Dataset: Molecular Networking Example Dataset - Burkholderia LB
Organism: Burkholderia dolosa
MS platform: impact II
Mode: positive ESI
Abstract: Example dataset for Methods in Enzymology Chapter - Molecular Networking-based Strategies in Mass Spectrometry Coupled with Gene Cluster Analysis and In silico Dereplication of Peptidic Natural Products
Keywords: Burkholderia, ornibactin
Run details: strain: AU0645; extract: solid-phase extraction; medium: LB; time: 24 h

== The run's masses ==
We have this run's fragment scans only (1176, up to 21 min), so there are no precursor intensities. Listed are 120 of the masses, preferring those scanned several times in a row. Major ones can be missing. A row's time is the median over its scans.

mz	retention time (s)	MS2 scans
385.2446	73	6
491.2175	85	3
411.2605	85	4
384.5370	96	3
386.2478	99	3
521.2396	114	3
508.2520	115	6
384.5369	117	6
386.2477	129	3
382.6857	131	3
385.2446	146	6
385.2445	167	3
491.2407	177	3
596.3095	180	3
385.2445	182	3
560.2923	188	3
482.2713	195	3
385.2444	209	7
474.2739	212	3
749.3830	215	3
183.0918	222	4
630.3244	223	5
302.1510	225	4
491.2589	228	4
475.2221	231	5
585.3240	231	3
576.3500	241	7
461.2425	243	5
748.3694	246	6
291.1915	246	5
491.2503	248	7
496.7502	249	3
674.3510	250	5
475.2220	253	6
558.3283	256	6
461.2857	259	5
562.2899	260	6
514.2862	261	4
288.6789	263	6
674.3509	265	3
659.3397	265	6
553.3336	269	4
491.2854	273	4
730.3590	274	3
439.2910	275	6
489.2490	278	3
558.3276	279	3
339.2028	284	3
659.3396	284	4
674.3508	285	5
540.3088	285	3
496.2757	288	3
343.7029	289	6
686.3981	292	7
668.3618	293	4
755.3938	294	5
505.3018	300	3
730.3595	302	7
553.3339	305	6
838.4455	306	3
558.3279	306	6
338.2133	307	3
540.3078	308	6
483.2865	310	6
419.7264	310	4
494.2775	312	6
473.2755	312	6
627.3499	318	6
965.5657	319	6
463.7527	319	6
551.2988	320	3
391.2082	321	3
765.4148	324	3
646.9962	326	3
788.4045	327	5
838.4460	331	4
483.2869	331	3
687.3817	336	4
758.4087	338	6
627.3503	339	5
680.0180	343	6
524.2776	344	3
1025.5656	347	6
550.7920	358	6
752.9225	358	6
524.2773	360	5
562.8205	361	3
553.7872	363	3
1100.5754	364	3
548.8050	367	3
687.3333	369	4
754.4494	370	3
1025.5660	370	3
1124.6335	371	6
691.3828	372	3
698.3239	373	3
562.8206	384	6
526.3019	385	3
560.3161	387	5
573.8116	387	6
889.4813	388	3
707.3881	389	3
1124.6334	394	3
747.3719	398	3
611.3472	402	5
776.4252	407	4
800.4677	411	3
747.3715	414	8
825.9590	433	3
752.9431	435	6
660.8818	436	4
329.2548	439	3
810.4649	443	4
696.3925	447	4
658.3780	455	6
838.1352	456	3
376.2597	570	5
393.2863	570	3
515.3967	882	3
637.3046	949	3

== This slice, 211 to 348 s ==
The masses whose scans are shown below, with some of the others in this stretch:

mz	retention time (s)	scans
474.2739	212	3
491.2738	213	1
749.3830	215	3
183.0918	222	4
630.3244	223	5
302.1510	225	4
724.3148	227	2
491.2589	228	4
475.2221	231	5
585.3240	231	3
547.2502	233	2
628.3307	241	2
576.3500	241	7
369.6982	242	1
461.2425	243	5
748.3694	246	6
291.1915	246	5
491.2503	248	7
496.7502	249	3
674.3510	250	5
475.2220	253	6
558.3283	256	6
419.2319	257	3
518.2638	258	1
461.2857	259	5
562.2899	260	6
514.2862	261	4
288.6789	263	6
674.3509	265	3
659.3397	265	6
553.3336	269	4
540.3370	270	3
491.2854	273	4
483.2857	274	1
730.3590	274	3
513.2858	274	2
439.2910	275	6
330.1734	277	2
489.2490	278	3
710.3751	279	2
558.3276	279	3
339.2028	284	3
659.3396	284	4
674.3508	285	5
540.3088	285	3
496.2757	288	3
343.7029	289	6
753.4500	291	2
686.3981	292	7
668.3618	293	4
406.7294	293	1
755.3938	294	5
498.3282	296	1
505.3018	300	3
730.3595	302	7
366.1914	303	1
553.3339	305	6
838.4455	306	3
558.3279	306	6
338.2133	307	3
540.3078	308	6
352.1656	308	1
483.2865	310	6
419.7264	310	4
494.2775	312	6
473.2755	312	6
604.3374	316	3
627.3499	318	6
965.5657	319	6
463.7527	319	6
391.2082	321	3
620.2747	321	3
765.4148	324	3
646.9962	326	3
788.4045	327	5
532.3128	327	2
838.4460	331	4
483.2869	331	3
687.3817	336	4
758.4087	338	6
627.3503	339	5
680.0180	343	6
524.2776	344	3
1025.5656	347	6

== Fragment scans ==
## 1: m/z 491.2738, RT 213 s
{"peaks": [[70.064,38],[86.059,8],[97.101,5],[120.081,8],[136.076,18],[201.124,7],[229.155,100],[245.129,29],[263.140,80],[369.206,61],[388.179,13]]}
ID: Small ions: 97.101 C7H13+, 86.059 C4H8NO+, 70.064 C4H8N+. Possible markers: 70.064 (proline immonium). Candidate ion formulas, none certain: C26H39N2O7+ 0.08.

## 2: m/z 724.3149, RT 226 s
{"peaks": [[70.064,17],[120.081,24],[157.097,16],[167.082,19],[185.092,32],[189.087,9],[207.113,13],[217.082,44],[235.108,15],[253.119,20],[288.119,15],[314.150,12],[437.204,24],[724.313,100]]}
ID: Likely formula C31H45N7O13 ([M+H]+, ion C31H46N7O13+).
Fragment ions: 724.313 C31H46N7O13+ (precursor); 314.150 C17H20N3O3+; 235.108 C12H15N2O3+; 207.113 C11H15N2O2+; 185.092 C8H13N2O3+; 167.082 C8H11N2O2+; 157.097 C7H13N2O2+; 120.081 C8H10N+; 70.064 C4H8N+

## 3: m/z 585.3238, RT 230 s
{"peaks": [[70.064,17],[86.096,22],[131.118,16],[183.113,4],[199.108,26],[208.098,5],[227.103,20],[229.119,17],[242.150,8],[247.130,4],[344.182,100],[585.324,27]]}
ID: Likely formula C26H44N6O9 ([M+H]+, ion C26H45N6O9+). Likely class: Carboxylic acids and derivatives.
Candidates for C26H44N6O9 [M+H]+, with the chance of each: CC(C)CC(N)C(=O)NC(CCC(N)=O)C(=O)N1CCCC1C(=O)NC(CCC(=O)O)C(=O)NC(C(=O)O)C(C)C (in silico) 11%; CCC(C)C(N)C(=O)NC(CCC(N)=O)C(=O)N1CCCC1C(=O)NC(CCC(=O)O)C(=O)NC(C(=O)O)C(C)C (in silico) 7%; not listed 82%
Fragment ions: 585.324 C26H45N6O9+ (precursor); 242.150 C11H20N3O3+; 208.098 C11H14NO3+; 199.108 C9H15N2O3+; 183.113 C9H15N2O2+; 131.118 C6H15N2O+; 86.096 C5H12N+; 70.064 C4H8N+

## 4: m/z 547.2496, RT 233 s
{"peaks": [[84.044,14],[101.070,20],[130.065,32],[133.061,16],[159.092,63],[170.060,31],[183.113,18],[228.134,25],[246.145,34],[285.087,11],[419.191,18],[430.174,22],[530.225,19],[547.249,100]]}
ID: Likely formula C25H34N6O8 ([M+H]+, ion C25H35N6O8+). Likely class: Polypeptides.
Candidates for C25H34N6O8 [M+H]+, with the chance of each: CC(C)C(NC(=O)C(CCC(N)=O)NC(=O)C(CC(=O)O)NC(=O)C(N)Cc1c[nH]c2ccccc12)C(=O)O (in silico) 17%; not listed 83%
Fragment ions: 547.249 C25H35N6O8+ (precursor); 530.225 C25H32N5O8+ (NH3 lost); 430.174 C20H24N5O6+; 246.145 C10H20N3O4+; 228.134 C10H18N3O3+; 183.113 C9H15N2O2+; 170.060 C11H8NO+; 159.092 C10H11N2+; 133.061 C4H9N2O3+; 130.065 C9H8N+; 101.070 C4H9N2O+; 84.044 C4H6NO+

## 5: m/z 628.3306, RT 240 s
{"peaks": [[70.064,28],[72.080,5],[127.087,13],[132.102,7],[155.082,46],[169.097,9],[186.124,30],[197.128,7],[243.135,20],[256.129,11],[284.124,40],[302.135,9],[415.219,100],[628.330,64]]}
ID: Likely formula C27H45N7O10 ([M+H]+, ion C27H46N7O10+).
Fragment ions: 628.330 C27H46N7O10+ (precursor); 197.128 C10H17N2O2+; 186.124 C8H16N3O2+; 169.097 C8H13N2O2+; 155.082 C7H11N2O2+; 132.102 C6H14NO2+; 127.087 C6H11N2O+; 72.080 C4H10N+; 70.064 C4H8N+

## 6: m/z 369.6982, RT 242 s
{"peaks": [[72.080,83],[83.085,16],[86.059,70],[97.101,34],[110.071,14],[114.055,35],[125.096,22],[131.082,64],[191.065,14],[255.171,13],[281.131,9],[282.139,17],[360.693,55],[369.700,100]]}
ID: Small ions: 97.101 C7H13+, 86.059 C4H8NO+, 83.085 C6H11+, 72.080 C4H10N+.

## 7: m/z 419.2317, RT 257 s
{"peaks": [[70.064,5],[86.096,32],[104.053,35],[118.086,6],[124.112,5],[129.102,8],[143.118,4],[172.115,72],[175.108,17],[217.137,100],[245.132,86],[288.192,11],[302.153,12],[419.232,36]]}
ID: Likely formula C18H34N4O5S ([M+H]+, ion C18H35N4O5S+). Likely class: Polypeptides.
Candidates for C18H34N4O5S [M+H]+, with the chance of each: CSCCC(N)C(=O)NC(CC(C)C)C(=O)NCC(=O)NC(C(=O)O)C(C)C (in silico) 7%; CCC(C)C(NC(=O)C(N)CCSC)C(=O)NCC(=O)NC(C(=O)O)C(C)C (in silico) 5%; not listed 88%
Fragment ions: 419.232 C18H35N4O5S+ (precursor); 302.153 C13H24N3O3S+; 288.192 C13H26N3O4+; 245.132 C11H21N2O2S+; 217.137 C10H21N2OS+; 175.108 C7H15N2O3+; 172.115 C9H18NS+; 143.118 C7H15N2O+; 129.102 C6H13N2O+; 124.112 C8H14N+; 118.086 C5H12NO2+; 104.053 C4H10NS+; 86.096 C5H12N+; 70.064 C4H8N+

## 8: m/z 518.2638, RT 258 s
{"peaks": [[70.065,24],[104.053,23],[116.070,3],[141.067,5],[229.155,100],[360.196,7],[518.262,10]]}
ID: Likely formula C22H39N5O7S ([M+H]+, ion C22H40N5O7S+).
Fragment ions: 518.262 C22H40N5O7S+ (precursor); 229.155 C11H21N2O3+; 141.067 C6H9N2O2+; 104.053 C4H10NS+; 70.065 C4H8N+

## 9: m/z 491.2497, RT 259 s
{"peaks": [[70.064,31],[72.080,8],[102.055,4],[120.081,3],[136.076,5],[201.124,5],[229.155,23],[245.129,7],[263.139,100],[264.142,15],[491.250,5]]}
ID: Ion formula C24H35N4O7+; adduct and structure open. Likely class: Carboxylic acids and derivatives.
Fragment ions: 491.250 C24H35N4O7+ (precursor); 263.139 C14H19N2O3+; 245.129 C14H17N2O2+; 229.155 C11H21N2O3+; 201.124 C9H17N2O3+; 136.076 C8H10NO+; 72.080 C4H10N+; 70.064 C4H8N+

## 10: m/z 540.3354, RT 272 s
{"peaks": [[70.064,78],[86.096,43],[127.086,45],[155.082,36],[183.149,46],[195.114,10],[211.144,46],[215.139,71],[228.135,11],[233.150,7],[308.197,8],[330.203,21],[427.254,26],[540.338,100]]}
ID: [M+H]+ of C26H45N5O7; a weak lead is CCC(C)C(N)C(=O)N1CCCC1C(=O)N1CCCC1C(=O)NC(CC(C)C)C(=O)NC(C(=O)O)C(C)O or something close to it.
Candidates for C26H45N5O7 [M+H]+, with the chance of each: CCC(C)C(N)C(=O)N1CCCC1C(=O)N1CCCC1C(=O)NC(CC(C)C)C(=O)NC(C(=O)O)C(C)O 28%; CCC(C)C(N)C(=O)N1CCCC1C(=O)N1CCCC1C(=O)NC(C(=O)NC(C(=O)O)C(C)O)C(C)CC (in silico) 3%; CC(C)CC(N)C(=O)N1CCCC1C(=O)N1CCCC1C(=O)NC(CC(C)C)C(=O)NC(C(=O)O)C(C)O (in silico) 3%; not listed 66%
Fragment ions: 540.338 C26H46N5O7+ (precursor); 308.197 C16H26N3O3+; 233.150 C10H21N2O4+; 228.135 C10H18N3O3+; 215.139 C10H19N2O3+; 211.144 C11H19N2O2+; 195.114 C10H15N2O2+; 183.149 C10H19N2O+; 155.082 C7H11N2O2+; 127.086 C6H11N2O+; 86.096 C5H12N+; 70.064 C4H8N+

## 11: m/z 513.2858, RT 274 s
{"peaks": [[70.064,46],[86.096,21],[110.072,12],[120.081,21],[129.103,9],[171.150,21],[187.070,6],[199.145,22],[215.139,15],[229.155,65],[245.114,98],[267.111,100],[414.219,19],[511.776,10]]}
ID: Small ions: 86.096 C5H12N+, 70.064 C4H8N+. Possible markers: 86.096 (leucine or isoleucine immonium), 70.064 (proline immonium).

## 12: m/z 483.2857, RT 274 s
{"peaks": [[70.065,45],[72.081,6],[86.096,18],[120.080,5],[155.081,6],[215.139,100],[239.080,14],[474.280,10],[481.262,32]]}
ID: Small ions: 86.096 C5H12N+, 72.081 C4H10N+, 70.065 C4H8N+. Possible markers: 86.096 (leucine or isoleucine immonium), 70.065 (proline immonium).

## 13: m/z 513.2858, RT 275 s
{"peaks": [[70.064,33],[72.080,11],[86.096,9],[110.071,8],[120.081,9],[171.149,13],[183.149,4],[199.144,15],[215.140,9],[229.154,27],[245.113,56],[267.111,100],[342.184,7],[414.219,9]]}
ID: Tentative composition C26H37N6O5+. The call may need more than this one scan.
Candidates for C26H36N6O5 [M+H]+, with the chance of each: Angiotensin I/II (5-8), CCC(C)C(N)C(=O)NC(Cc1cnc[nH]1)C(=O)N1CCCC1C(=O)NC(Cc1ccccc1)C(=O)O 29%; CC(C)CC(N)C(=O)NC(Cc1cnc[nH]1)C(=O)N1CCCC1C(=O)NC(Cc1ccccc1)C(=O)O (in silico) 3%; not listed 68%
Fragment ions: 229.154 C11H21N2O3+; 215.140 C10H19N2O3+; 199.144 C10H19N2O2+; 183.149 C10H19N2O+; 171.149 C9H19N2O+; 120.081 C8H10N+; 110.071 C5H8N3+; 86.096 C5H12N+; 72.080 C4H10N+; 70.064 C4H8N+

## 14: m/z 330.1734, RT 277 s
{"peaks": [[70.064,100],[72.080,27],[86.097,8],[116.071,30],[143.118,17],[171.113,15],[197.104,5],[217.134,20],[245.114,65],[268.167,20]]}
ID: Small ions: 116.071 C5H10NO2+, 86.097 C5H12N+, 72.080 C4H10N+, 70.064 C4H8N+. Possible markers: 70.064 (proline immonium).

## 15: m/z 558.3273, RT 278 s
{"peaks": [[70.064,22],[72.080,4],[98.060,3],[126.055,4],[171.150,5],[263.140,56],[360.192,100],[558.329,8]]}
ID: [M+H]+ of C29H43N5O6; probably CC(C)C(N)C(=O)NC(C(=O)N1CCCC1C(=O)N1CCCC1C(=O)NC(Cc1ccccc1)C(=O)O)C(C)C or a near isomer. Likely class: Polypeptides.
Fragment ions: 558.329 C29H44N5O6+ (precursor); 360.192 C19H26N3O4+; 263.140 C14H19N2O3+; 171.150 C9H19N2O+; 126.055 C6H8NO2+; 70.064 C4H8N+

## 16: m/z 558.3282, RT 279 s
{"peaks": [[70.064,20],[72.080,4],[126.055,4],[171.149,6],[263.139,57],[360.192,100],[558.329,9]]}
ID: [M+H]+ of C29H43N5O6; probably CC(C)C(N)C(=O)NC(C(=O)N1CCCC1C(=O)N1CCCC1C(=O)NC(Cc1ccccc1)C(=O)O)C(C)C or a near isomer. Likely class: Polypeptides.
Fragment ions: 558.329 C29H44N5O6+ (precursor); 360.192 C19H26N3O4+; 263.139 C14H19N2O3+; 171.149 C9H19N2O+; 126.055 C6H8NO2+; 70.064 C4H8N+

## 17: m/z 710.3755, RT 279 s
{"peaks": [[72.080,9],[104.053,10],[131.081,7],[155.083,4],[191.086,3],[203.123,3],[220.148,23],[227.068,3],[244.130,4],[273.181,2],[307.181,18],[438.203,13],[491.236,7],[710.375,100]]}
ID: Likely formula C29H55N7O11S ([M+H]+, ion C29H56N7O11S+). A better scan would help confirm this.
Fragment ions: 710.375 C29H56N7O11S+ (precursor); 220.148 C9H22N3OS+; 155.083 C7H11N2O2+; 131.081 C5H11N2O2+; 104.053 C4H10NS+; 72.080 C4H10N+

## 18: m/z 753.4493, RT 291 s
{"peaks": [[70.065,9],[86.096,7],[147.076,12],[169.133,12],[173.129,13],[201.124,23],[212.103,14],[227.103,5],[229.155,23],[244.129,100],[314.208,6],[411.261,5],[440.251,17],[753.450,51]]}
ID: Likely formula C35H60N8O10 ([M+H]+, ion C35H61N8O10+). Likely class: Polypeptides.
Fragment ions: 753.450 C35H61N8O10+ (precursor); 229.155 C11H21N2O3+; 212.103 C9H14N3O3+; 201.124 C9H17N2O3+; 173.129 C8H17N2O2+; 169.133 C9H17N2O+; 147.076 C5H11N2O3+; 86.096 C5H12N+; 70.065 C4H8N+

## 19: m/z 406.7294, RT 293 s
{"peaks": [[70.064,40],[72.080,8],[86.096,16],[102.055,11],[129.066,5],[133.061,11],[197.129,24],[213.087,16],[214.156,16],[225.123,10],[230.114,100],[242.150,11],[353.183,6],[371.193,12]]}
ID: Small ions: 102.055 C4H8NO2+, 86.096 C5H12N+, 72.080 C4H10N+, 70.064 C4H8N+. Possible markers: 86.096 (leucine or isoleucine immonium), 70.064 (proline immonium).

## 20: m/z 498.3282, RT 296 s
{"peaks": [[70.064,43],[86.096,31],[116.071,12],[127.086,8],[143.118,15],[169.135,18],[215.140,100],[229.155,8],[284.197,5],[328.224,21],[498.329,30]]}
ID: Likely formula C24H43N5O6 ([M+H]+, ion C24H44N5O6+).
Fragment ions: 498.329 C24H44N5O6+ (precursor); 284.197 C14H26N3O3+; 229.155 C11H21N2O3+; 215.140 C10H19N2O3+; 169.135 C9H17N2O+; 143.118 C7H15N2O+; 127.086 C6H11N2O+; 116.071 C5H10NO2+; 86.096 C5H12N+; 70.064 C4H8N+

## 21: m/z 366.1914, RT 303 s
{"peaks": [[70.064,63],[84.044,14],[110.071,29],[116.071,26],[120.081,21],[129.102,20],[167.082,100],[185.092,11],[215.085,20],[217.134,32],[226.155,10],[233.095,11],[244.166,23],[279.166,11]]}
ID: Small ions: 116.071 C5H10NO2+, 70.064 C4H8N+. Possible markers: 70.064 (proline immonium).

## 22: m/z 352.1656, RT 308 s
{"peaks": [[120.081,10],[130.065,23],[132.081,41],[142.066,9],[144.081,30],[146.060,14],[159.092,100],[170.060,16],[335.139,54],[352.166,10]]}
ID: Neutral formula C20H21N3O3 ([M+H]+); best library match Trp-Phe, SMILES c12ccccc1[nH]cc2CC(N)C(=O)NC(Cc1ccccc1)C(=O)O.
Fragment ions: 352.166 C20H22N3O3+ (precursor); 335.139 C20H19N2O3+ (NH3 lost); 170.060 C11H8NO+; 159.092 C10H11N2+ tryptophan immonium; 146.060 C9H8NO+; 144.081 C10H10N+; 142.066 C10H8N+; 132.081 C9H10N+ (piece *Cc1c[nH]c2ccccc12); 130.065 C9H8N+ indolylmethyl (quinolinium); 120.081 C8H10N+ phenylalanine immonium

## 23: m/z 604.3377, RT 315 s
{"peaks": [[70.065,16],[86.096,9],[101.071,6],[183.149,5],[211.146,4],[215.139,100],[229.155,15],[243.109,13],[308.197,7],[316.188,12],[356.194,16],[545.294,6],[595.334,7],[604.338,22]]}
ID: Small ions: 101.071 C4H9N2O+, 86.096 C5H12N+, 70.065 C4H8N+. Possible markers: 70.065 (proline immonium).

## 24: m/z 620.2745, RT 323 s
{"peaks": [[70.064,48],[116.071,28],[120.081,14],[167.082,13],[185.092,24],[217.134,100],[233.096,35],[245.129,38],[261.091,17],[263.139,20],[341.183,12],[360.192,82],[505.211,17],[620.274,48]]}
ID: Likely formula C29H41N5O8S ([M+H]+, ion C29H42N5O8S+). Likely class: Polypeptides.
Candidates for C29H41N5O8S [M+H]+, with the chance of each: CSCCC(NC(=O)C(N)CCC(=O)O)C(=O)N1CCCC1C(=O)NC(Cc1ccccc1)C(=O)N1CCCC1C(=O)O (in silico) 23%; not listed 77%
Fragment ions: 620.274 C29H42N5O8S+ (precursor); 263.139 C14H19N2O3+; 245.129 C14H17N2O2+; 217.134 C13H17N2O+; 185.092 C8H13N2O3+; 167.082 C8H11N2O2+; 120.081 C8H10N+; 116.071 C5H10NO2+; 70.064 C4H8N+

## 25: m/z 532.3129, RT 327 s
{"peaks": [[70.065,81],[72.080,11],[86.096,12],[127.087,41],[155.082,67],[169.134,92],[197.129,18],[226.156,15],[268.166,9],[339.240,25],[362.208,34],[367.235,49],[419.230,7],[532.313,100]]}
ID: Likely formula C27H41N5O6 ([M+H]+, ion C27H42N5O6+). Likely class: Polypeptides.
Fragment ions: 532.313 C27H42N5O6+ (precursor); 268.166 C13H22N3O3+; 226.156 C11H20N3O2+; 197.129 C10H17N2O2+; 169.134 C9H17N2O+; 155.082 C7H11N2O2+; 127.087 C6H11N2O+; 86.096 C5H12N+; 72.080 C4H10N+; 70.065 C4H8N+

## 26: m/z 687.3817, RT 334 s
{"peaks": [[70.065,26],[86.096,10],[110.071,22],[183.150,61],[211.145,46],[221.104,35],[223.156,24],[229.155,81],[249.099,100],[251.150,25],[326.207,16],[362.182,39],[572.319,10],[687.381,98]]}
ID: Likely formula C33H50N8O8 ([M+H]+, ion C33H51N8O8+). Likely class: Polypeptides.
Fragment ions: 687.381 C33H51N8O8+ (precursor); 229.155 C11H21N2O3+; 211.145 C11H19N2O2+; 183.150 C10H19N2O+; 110.071 C5H8N3+; 86.096 C5H12N+; 70.065 C4H8N+

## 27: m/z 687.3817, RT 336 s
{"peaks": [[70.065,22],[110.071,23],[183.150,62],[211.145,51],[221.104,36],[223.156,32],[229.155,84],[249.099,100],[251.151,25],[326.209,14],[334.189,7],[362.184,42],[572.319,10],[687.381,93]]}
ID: Likely formula C33H50N8O8 ([M+H]+, ion C33H51N8O8+). Likely class: Polypeptides.
Fragment ions: 687.381 C33H51N8O8+ (precursor); 229.155 C11H21N2O3+; 221.104 C10H13N4O2+; 211.145 C11H19N2O2+; 183.150 C10H19N2O+; 110.071 C5H8N3+; 70.065 C4H8N+

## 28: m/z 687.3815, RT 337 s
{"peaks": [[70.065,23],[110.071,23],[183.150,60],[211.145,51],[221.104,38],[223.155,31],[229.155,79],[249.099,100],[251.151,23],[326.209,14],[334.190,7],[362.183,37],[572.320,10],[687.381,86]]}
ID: Likely formula C33H50N8O8 ([M+H]+, ion C33H51N8O8+). Likely class: Polypeptides.
Fragment ions: 687.381 C33H51N8O8+ (precursor); 229.155 C11H21N2O3+; 211.145 C11H19N2O2+; 183.150 C10H19N2O+; 110.071 C5H8N3+; 70.065 C4H8N+

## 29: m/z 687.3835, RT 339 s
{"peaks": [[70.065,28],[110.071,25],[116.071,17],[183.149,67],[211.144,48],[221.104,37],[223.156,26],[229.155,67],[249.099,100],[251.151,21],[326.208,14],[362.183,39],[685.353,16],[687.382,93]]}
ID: Likely formula C33H50N8O8 ([M+H]+, ion C33H51N8O8+). Likely class: Polypeptides.
Fragment ions: 687.382 C33H51N8O8+ (precursor); 229.155 C11H21N2O3+; 211.144 C11H19N2O2+; 183.149 C10H19N2O+; 116.071 C5H10NO2+; 110.071 C5H8N3+; 70.065 C4H8N+

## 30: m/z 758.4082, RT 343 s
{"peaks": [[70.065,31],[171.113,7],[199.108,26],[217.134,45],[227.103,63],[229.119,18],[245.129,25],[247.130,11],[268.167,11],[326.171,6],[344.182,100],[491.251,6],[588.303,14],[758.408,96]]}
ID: Likely formula C37H55N7O10 ([M+H]+, ion C37H56N7O10+). Likely class: Carboxylic acids and derivatives.
Candidates for C37H55N7O10 [M+H]+, with the chance of each: CC(NC(=O)C(N)C(C)C)C(=O)N1CCCC1C(=O)NC(Cc1ccccc1)C(=O)N1CCCC1C(=O)NC(CCC(=O)O)C(=O)NC(C(=O)O)C(C)C (in silico) 19%; not listed 81%
Fragment ions: 758.408 C37H56N7O10+ (precursor); 245.129 C14H17N2O2+; 217.134 C13H17N2O+; 199.108 C9H15N2O3+; 171.113 C8H15N2O2+; 70.065 C4H8N+

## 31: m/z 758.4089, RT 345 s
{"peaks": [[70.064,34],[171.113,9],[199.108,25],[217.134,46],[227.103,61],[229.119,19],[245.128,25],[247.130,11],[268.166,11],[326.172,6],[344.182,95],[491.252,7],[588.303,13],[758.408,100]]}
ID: Likely formula C37H55N7O10 ([M+H]+, ion C37H56N7O10+). Likely class: Carboxylic acids and derivatives.
Candidates for C37H55N7O10 [M+H]+, with the chance of each: CC(NC(=O)C(N)C(C)C)C(=O)N1CCCC1C(=O)NC(Cc1ccccc1)C(=O)N1CCCC1C(=O)NC(CCC(=O)O)C(=O)NC(C(=O)O)C(C)C (in silico) 19%; not listed 81%
Fragment ions: 758.408 C37H56N7O10+ (precursor); 268.166 C13H22N3O3+; 245.128 C14H17N2O2+; 217.134 C13H17N2O+; 199.108 C9H15N2O3+; 171.113 C8H15N2O2+; 70.064 C4H8N+

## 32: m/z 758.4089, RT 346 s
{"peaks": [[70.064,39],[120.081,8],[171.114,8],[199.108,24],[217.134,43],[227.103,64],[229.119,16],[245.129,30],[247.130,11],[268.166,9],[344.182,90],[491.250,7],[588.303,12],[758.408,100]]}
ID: Likely formula C37H55N7O10 ([M+H]+, ion C37H56N7O10+). Likely class: Carboxylic acids and derivatives.
Candidates for C37H55N7O10 [M+H]+, with the chance of each: CC(NC(=O)C(N)C(C)C)C(=O)N1CCCC1C(=O)NC(Cc1ccccc1)C(=O)N1CCCC1C(=O)NC(CCC(=O)O)C(=O)NC(C(=O)O)C(C)C (in silico) 19%; not listed 81%
Fragment ions: 758.408 C37H56N7O10+ (precursor); 268.166 C13H22N3O3+; 245.129 C14H17N2O2+; 217.134 C13H17N2O+; 199.108 C9H15N2O3+; 171.114 C8H15N2O2+; 120.081 C8H10N+; 70.064 C4H8N+

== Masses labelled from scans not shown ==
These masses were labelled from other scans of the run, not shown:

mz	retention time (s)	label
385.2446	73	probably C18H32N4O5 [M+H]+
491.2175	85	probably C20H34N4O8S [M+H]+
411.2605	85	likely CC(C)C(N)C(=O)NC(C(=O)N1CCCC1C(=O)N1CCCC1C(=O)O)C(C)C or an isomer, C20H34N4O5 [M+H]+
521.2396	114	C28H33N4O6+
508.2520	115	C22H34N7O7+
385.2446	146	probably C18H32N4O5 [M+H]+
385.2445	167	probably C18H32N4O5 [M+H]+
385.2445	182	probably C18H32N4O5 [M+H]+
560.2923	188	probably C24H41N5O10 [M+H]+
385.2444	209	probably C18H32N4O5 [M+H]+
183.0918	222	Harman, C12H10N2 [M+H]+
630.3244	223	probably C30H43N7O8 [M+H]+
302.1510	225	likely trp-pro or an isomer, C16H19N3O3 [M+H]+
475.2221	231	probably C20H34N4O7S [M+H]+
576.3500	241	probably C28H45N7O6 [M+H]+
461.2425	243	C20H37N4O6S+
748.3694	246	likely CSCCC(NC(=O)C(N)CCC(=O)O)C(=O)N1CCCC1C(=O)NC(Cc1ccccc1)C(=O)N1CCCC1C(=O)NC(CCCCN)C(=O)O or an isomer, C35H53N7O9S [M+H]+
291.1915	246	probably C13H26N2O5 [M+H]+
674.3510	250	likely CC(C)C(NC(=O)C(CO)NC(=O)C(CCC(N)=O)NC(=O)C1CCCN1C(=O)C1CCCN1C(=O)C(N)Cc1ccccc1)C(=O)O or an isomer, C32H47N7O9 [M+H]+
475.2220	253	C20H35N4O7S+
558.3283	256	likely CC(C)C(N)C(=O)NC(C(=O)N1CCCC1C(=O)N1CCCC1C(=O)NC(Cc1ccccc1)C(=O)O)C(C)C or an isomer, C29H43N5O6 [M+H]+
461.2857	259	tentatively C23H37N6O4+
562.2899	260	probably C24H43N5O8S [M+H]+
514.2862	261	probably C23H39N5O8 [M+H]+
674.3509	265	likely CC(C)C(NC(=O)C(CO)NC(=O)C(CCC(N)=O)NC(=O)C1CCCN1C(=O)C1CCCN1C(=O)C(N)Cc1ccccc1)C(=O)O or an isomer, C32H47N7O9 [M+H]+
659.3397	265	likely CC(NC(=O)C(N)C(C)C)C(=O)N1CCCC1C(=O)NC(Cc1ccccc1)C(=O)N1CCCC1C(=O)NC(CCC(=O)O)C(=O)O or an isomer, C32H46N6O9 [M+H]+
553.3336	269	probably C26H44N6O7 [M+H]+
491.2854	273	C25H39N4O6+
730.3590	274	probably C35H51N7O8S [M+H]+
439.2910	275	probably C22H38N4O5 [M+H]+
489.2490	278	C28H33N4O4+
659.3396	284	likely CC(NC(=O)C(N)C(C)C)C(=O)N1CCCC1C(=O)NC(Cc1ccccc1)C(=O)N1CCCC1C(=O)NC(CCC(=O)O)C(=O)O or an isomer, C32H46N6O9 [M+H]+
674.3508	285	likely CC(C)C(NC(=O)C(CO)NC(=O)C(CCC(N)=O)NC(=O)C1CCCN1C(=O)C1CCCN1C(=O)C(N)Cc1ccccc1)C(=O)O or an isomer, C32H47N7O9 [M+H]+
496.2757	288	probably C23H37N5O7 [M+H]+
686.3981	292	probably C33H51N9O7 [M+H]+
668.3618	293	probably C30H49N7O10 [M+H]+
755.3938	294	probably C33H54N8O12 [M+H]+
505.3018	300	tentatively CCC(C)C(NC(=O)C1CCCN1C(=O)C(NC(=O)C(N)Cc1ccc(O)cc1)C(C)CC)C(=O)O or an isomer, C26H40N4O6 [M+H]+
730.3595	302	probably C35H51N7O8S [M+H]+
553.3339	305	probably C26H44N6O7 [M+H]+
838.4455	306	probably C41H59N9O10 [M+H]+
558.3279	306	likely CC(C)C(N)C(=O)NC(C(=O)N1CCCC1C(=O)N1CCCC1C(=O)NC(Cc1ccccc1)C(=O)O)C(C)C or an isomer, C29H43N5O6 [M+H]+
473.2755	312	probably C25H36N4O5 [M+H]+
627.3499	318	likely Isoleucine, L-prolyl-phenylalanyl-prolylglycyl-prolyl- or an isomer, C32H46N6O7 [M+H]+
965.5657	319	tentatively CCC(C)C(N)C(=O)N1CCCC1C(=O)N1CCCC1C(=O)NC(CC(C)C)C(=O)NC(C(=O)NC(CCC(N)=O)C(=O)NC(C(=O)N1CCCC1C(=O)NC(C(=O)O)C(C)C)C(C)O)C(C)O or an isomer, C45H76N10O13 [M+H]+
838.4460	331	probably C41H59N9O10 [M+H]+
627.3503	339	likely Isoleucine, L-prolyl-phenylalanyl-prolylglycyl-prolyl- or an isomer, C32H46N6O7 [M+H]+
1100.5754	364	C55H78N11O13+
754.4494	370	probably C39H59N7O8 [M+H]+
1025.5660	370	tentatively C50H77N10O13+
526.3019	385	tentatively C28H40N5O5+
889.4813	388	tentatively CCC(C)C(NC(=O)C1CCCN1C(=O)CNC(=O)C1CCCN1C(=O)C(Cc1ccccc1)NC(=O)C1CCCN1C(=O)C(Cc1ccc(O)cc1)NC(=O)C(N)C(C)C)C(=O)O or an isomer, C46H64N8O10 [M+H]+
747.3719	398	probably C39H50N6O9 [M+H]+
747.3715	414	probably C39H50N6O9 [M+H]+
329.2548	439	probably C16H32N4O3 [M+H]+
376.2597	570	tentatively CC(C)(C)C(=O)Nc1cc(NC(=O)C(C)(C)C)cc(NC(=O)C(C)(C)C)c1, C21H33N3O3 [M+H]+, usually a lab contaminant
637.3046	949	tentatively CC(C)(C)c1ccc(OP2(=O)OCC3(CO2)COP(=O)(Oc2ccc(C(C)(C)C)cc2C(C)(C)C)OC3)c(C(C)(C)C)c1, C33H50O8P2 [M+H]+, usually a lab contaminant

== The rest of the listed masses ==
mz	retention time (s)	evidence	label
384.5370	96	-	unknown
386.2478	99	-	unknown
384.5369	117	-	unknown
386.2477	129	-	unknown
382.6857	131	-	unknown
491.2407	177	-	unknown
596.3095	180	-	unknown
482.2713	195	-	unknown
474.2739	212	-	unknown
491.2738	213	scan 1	unknown
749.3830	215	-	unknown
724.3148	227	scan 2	probably C31H45N7O13 [M+H]+
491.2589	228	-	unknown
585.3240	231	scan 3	probably C26H44N6O9 [M+H]+
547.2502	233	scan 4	probably C25H34N6O8 [M+H]+
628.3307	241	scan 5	probably C27H45N7O10 [M+H]+
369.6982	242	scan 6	unknown
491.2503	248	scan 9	C24H35N4O7+
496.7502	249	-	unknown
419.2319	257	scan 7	probably C18H34N4O5S [M+H]+
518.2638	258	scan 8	probably C22H39N5O7S [M+H]+
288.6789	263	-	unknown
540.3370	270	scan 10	tentatively CCC(C)C(N)C(=O)N1CCCC1C(=O)N1CCCC1C(=O)NC(CC(C)C)C(=O)NC(C(=O)O)C(C)O or an isomer, C26H45N5O7 [M+H]+
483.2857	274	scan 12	unknown
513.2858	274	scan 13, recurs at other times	tentatively C26H37N6O5+ (perhaps background, or a peak's tail)
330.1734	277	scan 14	unknown
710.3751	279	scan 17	probably C29H55N7O11S [M+H]+
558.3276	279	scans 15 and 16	likely CC(C)C(N)C(=O)NC(C(=O)N1CCCC1C(=O)N1CCCC1C(=O)NC(Cc1ccccc1)C(=O)O)C(C)C or an isomer, C29H43N5O6 [M+H]+
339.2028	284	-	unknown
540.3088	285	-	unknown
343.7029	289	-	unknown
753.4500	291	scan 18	probably C35H60N8O10 [M+H]+
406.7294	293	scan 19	unknown
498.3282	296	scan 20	probably C24H43N5O6 [M+H]+
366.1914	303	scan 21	unknown
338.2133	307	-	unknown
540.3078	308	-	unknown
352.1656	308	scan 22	putatively Trp-Phe, C20H21N3O3 [M+H]+
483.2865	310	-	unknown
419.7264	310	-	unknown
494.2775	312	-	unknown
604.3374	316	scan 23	unknown
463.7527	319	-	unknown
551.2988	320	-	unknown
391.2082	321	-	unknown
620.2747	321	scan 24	probably C29H41N5O8S [M+H]+
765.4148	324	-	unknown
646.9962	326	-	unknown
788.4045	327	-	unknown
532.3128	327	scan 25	probably C27H41N5O6 [M+H]+
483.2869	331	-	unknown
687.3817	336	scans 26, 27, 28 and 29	probably C33H50N8O8 [M+H]+
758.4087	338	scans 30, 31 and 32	probably C37H55N7O10 [M+H]+
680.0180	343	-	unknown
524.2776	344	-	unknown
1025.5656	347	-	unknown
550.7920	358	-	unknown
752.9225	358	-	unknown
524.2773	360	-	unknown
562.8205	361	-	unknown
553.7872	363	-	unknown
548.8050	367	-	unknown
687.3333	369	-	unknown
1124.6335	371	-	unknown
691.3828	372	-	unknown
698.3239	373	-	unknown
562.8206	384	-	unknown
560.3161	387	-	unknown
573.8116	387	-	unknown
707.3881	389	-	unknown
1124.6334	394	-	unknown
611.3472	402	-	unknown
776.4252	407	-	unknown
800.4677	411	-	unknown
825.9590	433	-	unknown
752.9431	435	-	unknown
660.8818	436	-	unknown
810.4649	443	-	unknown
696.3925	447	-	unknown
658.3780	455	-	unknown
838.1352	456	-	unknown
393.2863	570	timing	probably [M+NH4]+ of the molecule that gives 376.2597 (C21H33N3O3), usually a lab contaminant
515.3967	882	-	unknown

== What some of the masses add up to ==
- At 570 s, 2 masses probably come from one molecule, tentatively CC(C)(C)C(=O)Nc1cc(NC(=O)C(C)(C)C)cc(NC(=O)C(C)(C)C)c1 (C21H33N3O3), usually a lab contaminant: 376.2597 [M+H]+ and 393.2863 [M+NH4]+.